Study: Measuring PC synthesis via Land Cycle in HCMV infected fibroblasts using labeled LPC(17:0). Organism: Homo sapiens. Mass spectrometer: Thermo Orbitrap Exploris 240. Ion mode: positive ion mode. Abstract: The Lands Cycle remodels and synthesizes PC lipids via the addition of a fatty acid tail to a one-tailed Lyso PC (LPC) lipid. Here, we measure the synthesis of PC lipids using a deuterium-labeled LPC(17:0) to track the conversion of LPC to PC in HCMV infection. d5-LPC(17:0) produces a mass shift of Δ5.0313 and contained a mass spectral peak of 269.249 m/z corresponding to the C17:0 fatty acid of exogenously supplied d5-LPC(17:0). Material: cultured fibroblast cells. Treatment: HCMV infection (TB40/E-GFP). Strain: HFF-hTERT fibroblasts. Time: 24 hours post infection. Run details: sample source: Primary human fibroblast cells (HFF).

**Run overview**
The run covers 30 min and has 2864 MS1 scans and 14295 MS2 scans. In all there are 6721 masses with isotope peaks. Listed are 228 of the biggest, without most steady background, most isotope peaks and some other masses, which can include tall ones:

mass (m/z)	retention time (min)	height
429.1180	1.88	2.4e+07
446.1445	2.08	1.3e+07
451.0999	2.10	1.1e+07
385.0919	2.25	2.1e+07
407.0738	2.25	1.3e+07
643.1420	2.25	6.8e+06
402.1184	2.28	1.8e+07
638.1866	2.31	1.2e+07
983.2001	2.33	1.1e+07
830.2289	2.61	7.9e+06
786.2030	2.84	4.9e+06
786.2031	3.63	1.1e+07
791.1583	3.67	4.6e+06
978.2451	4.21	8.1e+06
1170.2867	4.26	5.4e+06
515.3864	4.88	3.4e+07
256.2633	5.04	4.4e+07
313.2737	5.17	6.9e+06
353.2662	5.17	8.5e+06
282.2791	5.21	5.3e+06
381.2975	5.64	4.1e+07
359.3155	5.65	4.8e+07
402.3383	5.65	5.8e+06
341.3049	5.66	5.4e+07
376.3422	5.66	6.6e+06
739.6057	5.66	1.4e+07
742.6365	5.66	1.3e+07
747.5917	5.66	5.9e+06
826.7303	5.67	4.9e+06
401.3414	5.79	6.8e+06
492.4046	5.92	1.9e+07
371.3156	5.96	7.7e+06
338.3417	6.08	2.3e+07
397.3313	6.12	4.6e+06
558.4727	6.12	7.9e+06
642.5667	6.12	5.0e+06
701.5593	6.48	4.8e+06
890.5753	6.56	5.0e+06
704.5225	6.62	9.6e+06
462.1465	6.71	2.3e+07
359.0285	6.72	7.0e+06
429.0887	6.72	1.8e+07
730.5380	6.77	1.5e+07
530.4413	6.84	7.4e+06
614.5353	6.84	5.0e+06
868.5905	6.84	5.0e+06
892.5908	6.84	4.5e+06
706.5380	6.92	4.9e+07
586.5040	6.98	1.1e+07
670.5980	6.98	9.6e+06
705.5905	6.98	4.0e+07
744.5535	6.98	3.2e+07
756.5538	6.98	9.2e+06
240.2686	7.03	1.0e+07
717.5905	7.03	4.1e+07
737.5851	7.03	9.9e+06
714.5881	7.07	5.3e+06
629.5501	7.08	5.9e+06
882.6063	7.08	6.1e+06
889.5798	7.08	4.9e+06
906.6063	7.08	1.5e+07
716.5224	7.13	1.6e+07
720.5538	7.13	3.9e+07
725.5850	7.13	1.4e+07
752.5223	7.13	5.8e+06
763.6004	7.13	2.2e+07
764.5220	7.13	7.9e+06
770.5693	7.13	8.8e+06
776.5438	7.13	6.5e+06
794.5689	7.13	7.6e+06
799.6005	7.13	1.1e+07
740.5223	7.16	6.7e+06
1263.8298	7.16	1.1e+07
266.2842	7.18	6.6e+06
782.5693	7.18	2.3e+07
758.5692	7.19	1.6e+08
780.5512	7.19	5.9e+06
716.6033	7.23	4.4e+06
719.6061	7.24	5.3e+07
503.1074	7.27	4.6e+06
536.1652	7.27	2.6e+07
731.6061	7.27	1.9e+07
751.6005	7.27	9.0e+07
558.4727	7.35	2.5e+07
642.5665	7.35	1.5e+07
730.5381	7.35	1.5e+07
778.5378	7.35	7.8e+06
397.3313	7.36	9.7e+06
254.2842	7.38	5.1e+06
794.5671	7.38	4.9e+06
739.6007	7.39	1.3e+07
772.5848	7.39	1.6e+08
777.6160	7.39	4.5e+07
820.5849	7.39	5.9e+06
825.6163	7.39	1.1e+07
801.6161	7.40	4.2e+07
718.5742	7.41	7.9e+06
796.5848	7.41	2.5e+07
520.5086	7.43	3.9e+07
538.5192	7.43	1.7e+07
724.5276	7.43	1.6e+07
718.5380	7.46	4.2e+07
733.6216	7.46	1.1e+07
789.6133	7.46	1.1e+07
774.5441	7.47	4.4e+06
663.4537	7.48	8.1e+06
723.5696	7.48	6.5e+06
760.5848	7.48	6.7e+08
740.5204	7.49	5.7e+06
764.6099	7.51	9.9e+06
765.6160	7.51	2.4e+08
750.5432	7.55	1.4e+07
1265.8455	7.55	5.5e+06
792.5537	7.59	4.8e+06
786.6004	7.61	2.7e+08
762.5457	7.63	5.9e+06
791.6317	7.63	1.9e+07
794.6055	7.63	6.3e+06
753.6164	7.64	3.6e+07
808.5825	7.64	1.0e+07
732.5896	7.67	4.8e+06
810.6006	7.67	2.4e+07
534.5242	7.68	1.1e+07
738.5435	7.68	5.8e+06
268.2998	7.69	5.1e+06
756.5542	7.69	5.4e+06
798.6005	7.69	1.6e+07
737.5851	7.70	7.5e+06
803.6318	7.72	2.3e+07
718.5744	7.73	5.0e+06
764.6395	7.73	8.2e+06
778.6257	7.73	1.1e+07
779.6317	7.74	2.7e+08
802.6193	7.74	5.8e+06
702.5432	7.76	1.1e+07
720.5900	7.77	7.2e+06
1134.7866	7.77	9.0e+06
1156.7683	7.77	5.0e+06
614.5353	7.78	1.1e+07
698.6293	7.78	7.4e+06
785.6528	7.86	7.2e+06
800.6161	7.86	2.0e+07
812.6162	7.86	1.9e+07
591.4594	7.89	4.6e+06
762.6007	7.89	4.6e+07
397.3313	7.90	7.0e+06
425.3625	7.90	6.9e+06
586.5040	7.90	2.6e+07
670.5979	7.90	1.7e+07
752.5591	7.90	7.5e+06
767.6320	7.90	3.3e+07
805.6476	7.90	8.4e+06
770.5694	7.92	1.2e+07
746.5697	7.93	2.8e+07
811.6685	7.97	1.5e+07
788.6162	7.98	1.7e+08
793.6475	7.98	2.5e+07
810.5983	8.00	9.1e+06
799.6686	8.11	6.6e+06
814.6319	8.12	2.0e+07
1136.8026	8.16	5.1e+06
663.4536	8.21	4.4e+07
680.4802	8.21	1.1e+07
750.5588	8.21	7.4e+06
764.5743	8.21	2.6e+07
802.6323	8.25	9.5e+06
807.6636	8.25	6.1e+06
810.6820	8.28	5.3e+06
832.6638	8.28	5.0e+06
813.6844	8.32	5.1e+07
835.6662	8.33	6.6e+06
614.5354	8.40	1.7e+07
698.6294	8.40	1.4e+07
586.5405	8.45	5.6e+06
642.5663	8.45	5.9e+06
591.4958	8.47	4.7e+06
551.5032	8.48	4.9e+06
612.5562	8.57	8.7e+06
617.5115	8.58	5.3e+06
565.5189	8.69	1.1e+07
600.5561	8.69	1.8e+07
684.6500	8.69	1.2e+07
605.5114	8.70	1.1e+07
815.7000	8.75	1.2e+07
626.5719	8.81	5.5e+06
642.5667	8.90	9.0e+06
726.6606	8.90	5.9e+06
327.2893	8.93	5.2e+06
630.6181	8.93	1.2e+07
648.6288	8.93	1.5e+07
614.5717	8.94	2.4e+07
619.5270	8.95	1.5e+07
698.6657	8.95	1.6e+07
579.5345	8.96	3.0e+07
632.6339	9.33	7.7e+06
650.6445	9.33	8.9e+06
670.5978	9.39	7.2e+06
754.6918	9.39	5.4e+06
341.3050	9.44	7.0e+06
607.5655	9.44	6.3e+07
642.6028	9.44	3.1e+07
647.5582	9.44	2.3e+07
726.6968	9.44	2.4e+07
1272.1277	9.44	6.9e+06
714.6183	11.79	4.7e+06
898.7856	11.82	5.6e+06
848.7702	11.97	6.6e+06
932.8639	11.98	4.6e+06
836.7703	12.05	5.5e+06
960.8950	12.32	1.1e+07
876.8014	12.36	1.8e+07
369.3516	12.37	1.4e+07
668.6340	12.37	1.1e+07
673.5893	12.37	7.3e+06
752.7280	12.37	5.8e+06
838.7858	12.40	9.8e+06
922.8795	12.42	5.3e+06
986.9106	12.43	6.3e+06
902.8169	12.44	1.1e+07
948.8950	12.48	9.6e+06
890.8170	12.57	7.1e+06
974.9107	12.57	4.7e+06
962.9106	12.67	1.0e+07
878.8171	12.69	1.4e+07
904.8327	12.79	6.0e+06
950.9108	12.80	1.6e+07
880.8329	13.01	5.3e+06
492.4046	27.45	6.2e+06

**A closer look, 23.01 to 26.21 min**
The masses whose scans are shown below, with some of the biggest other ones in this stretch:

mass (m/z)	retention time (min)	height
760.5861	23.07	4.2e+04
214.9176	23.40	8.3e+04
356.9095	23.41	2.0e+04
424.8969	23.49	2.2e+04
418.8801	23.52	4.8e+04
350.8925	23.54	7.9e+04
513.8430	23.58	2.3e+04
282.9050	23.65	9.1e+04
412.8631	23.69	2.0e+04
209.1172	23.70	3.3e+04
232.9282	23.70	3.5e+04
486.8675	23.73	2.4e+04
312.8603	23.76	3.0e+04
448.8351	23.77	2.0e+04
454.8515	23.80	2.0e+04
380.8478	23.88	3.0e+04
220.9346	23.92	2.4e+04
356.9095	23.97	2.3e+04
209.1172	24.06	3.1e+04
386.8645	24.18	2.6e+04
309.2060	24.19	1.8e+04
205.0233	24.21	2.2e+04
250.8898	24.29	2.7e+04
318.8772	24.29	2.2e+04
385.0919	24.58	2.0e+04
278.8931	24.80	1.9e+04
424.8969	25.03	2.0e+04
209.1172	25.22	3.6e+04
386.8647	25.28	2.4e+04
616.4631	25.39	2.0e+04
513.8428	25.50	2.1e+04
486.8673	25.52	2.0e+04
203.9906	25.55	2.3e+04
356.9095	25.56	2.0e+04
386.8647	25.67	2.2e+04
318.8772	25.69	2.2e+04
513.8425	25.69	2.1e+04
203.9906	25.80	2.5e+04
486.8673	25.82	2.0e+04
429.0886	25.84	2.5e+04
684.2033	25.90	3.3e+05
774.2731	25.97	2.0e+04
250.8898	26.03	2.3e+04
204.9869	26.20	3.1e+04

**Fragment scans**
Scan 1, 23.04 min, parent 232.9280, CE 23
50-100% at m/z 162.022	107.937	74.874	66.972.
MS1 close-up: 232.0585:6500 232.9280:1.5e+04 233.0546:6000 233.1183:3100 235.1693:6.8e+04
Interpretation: Likely inorganic or metal-containing ion. Confidence 0.65.

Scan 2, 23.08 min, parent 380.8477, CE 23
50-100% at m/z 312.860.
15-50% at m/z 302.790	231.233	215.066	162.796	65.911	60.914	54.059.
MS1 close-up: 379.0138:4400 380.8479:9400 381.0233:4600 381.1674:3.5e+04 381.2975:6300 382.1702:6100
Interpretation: Likely inorganic or metal-containing ion. Confidence 0.65. The spectrum may be mixed.

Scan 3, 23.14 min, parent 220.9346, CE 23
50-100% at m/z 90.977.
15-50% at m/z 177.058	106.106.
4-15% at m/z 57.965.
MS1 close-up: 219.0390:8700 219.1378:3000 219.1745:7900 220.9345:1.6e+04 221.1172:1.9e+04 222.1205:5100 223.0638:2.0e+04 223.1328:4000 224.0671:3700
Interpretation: Likely inorganic or metal-containing ion. Confidence 0.65. The spectrum may be mixed.

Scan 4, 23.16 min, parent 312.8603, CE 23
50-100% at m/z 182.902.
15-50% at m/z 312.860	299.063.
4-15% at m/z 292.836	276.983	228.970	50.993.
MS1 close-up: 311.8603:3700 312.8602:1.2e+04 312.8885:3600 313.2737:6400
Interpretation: Likely inorganic or metal-containing ion. Confidence 0.65.

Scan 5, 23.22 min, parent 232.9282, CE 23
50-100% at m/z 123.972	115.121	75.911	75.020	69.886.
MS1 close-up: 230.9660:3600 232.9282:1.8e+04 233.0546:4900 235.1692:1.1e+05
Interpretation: Likely inorganic or metal-containing ion. Confidence 0.65.

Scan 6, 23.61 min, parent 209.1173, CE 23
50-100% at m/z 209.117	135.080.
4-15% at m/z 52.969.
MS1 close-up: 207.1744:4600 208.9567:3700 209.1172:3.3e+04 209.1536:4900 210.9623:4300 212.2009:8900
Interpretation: Ion formula C12H17O3+; adduct and structure open. This scan alone may not settle the call. Confidence 0.97.
Peak formulas, by exact mass:
135.080 C9H11O+ loss of C3H6O2
209.117 C12H17O3+ (precursor)

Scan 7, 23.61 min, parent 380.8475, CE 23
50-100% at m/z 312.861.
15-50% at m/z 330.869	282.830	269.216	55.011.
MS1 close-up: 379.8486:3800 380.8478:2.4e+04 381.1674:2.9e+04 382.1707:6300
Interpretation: Likely inorganic or metal-containing ion. Confidence 0.65. The spectrum may be mixed.

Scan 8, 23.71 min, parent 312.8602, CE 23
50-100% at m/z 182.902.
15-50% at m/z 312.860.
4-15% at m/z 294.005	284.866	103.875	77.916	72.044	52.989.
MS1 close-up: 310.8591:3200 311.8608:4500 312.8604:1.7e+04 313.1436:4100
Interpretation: Likely inorganic or metal-containing ion. Confidence 0.65.

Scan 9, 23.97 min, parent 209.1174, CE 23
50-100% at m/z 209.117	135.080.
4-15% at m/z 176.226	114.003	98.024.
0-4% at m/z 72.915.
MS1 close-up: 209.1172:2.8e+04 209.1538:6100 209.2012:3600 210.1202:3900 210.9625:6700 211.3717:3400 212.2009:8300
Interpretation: Ion formula C12H17O3+; adduct and structure open. Confidence 0.94.
Possible structures for C12H16O3 [M+H]+ (probability):
ethyl 2-(4-methoxyphenyl)propanoate, CCOC(=O)C(C)c1ccc(OC)cc1, p=10%
other, p=90%
Peak formulas, by exact mass:
135.080 C9H11O+ loss of C3H6O2
209.117 C12H17O3+ (precursor)

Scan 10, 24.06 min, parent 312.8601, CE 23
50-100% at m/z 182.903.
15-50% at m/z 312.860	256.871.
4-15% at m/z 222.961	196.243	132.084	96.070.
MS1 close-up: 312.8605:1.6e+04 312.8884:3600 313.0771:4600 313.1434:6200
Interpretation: Likely inorganic or metal-containing ion. Confidence 0.65.

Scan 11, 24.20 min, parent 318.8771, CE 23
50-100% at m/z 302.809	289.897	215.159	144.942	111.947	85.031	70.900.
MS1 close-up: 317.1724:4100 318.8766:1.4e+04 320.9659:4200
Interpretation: Likely inorganic or metal-containing ion. Confidence 0.65.

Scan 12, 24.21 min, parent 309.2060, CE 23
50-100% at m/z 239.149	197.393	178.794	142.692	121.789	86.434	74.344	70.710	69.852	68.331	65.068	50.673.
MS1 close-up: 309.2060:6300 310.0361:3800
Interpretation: Tentative composition C18H29O4+. Some main peaks are unassigned, so the spectrum may be mixed.

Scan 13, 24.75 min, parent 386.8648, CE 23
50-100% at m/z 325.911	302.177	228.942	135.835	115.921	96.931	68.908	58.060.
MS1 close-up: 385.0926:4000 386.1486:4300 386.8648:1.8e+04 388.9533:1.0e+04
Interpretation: Likely inorganic or metal-containing ion. Confidence 0.65.

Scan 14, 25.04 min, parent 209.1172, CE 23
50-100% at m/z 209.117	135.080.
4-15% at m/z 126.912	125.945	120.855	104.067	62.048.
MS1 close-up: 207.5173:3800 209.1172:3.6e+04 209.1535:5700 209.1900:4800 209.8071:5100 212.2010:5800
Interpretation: Ion formula C12H17O3+; adduct and structure open. Confidence 0.96.
Peak formulas, by exact mass:
135.080 C9H11O+ loss of C3H6O2
209.117 C12H17O3+ (precursor)

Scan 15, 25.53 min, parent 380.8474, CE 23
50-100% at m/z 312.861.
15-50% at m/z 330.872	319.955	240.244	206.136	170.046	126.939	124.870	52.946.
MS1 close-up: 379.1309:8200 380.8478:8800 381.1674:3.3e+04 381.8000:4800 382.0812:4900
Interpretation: Likely inorganic or metal-containing ion. Confidence 0.65. The spectrum may be mixed.

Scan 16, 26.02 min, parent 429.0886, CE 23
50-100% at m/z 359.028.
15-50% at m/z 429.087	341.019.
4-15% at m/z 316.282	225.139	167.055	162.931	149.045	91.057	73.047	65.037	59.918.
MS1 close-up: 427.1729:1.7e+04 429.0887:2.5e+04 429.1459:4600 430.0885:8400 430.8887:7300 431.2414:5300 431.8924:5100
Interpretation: Likely siloxane background ion. Confidence 0.95.

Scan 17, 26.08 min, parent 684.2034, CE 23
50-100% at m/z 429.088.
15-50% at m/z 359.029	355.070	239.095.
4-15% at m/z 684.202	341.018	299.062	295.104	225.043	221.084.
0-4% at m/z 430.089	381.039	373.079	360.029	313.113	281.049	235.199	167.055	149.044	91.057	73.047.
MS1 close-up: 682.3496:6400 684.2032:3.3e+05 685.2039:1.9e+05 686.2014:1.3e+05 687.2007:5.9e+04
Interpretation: Likely siloxane background ion. Confidence 0.95.

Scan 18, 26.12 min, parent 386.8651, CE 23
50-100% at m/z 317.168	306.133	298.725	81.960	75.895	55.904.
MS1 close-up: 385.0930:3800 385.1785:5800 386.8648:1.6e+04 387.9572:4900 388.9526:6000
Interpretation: Likely inorganic or metal-containing ion. Confidence 0.65.

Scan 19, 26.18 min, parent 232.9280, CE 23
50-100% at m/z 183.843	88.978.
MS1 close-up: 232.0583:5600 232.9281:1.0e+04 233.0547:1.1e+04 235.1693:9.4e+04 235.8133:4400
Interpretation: Tentative composition C5H3ClNaO5S+. Another ion of the same compound would help confirm this. Confidence 0.67. The spectrum may be mixed.
Peak formulas, by exact mass:
88.978 C3H2ClO+ loss of C2HNaO4S

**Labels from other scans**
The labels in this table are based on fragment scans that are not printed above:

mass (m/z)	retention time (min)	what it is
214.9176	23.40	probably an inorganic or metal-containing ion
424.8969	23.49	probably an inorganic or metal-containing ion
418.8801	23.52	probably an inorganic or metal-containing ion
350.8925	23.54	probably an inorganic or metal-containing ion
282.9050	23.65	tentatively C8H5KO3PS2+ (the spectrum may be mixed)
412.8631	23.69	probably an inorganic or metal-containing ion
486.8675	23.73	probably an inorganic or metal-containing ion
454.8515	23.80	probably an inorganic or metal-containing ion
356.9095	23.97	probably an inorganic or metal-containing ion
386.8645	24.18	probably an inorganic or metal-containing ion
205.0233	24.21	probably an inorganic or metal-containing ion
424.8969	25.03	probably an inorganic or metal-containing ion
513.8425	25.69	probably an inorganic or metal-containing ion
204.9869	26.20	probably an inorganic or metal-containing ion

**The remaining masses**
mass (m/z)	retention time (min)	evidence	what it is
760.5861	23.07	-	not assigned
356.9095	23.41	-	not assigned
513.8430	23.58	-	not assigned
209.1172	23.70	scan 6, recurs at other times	probably C12H17O3+ (perhaps background, or a peak's tail)
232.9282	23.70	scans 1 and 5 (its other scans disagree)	probably an inorganic or metal-containing ion
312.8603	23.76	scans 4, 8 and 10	probably an inorganic or metal-containing ion
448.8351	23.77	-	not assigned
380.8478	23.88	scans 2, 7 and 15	probably an inorganic or metal-containing ion
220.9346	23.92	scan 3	probably an inorganic or metal-containing ion
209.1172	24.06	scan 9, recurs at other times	C12H17O3+ (perhaps background, or a peak's tail)
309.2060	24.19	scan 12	tentatively C18H29O4+ (the spectrum may be mixed)
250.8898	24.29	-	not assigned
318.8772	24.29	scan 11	probably an inorganic or metal-containing ion
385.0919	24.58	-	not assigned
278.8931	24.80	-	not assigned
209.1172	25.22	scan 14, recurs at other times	C12H17O3+ (perhaps background, or a peak's tail)
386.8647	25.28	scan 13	probably an inorganic or metal-containing ion
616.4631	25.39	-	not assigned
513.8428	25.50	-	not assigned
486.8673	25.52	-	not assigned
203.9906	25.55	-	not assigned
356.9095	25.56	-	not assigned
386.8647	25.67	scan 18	probably an inorganic or metal-containing ion
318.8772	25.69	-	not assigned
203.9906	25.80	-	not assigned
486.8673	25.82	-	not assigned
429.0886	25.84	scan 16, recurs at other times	probably a siloxane background ion (perhaps background, or a peak's tail)
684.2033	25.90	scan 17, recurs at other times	probably a siloxane background ion (perhaps background, or a peak's tail)
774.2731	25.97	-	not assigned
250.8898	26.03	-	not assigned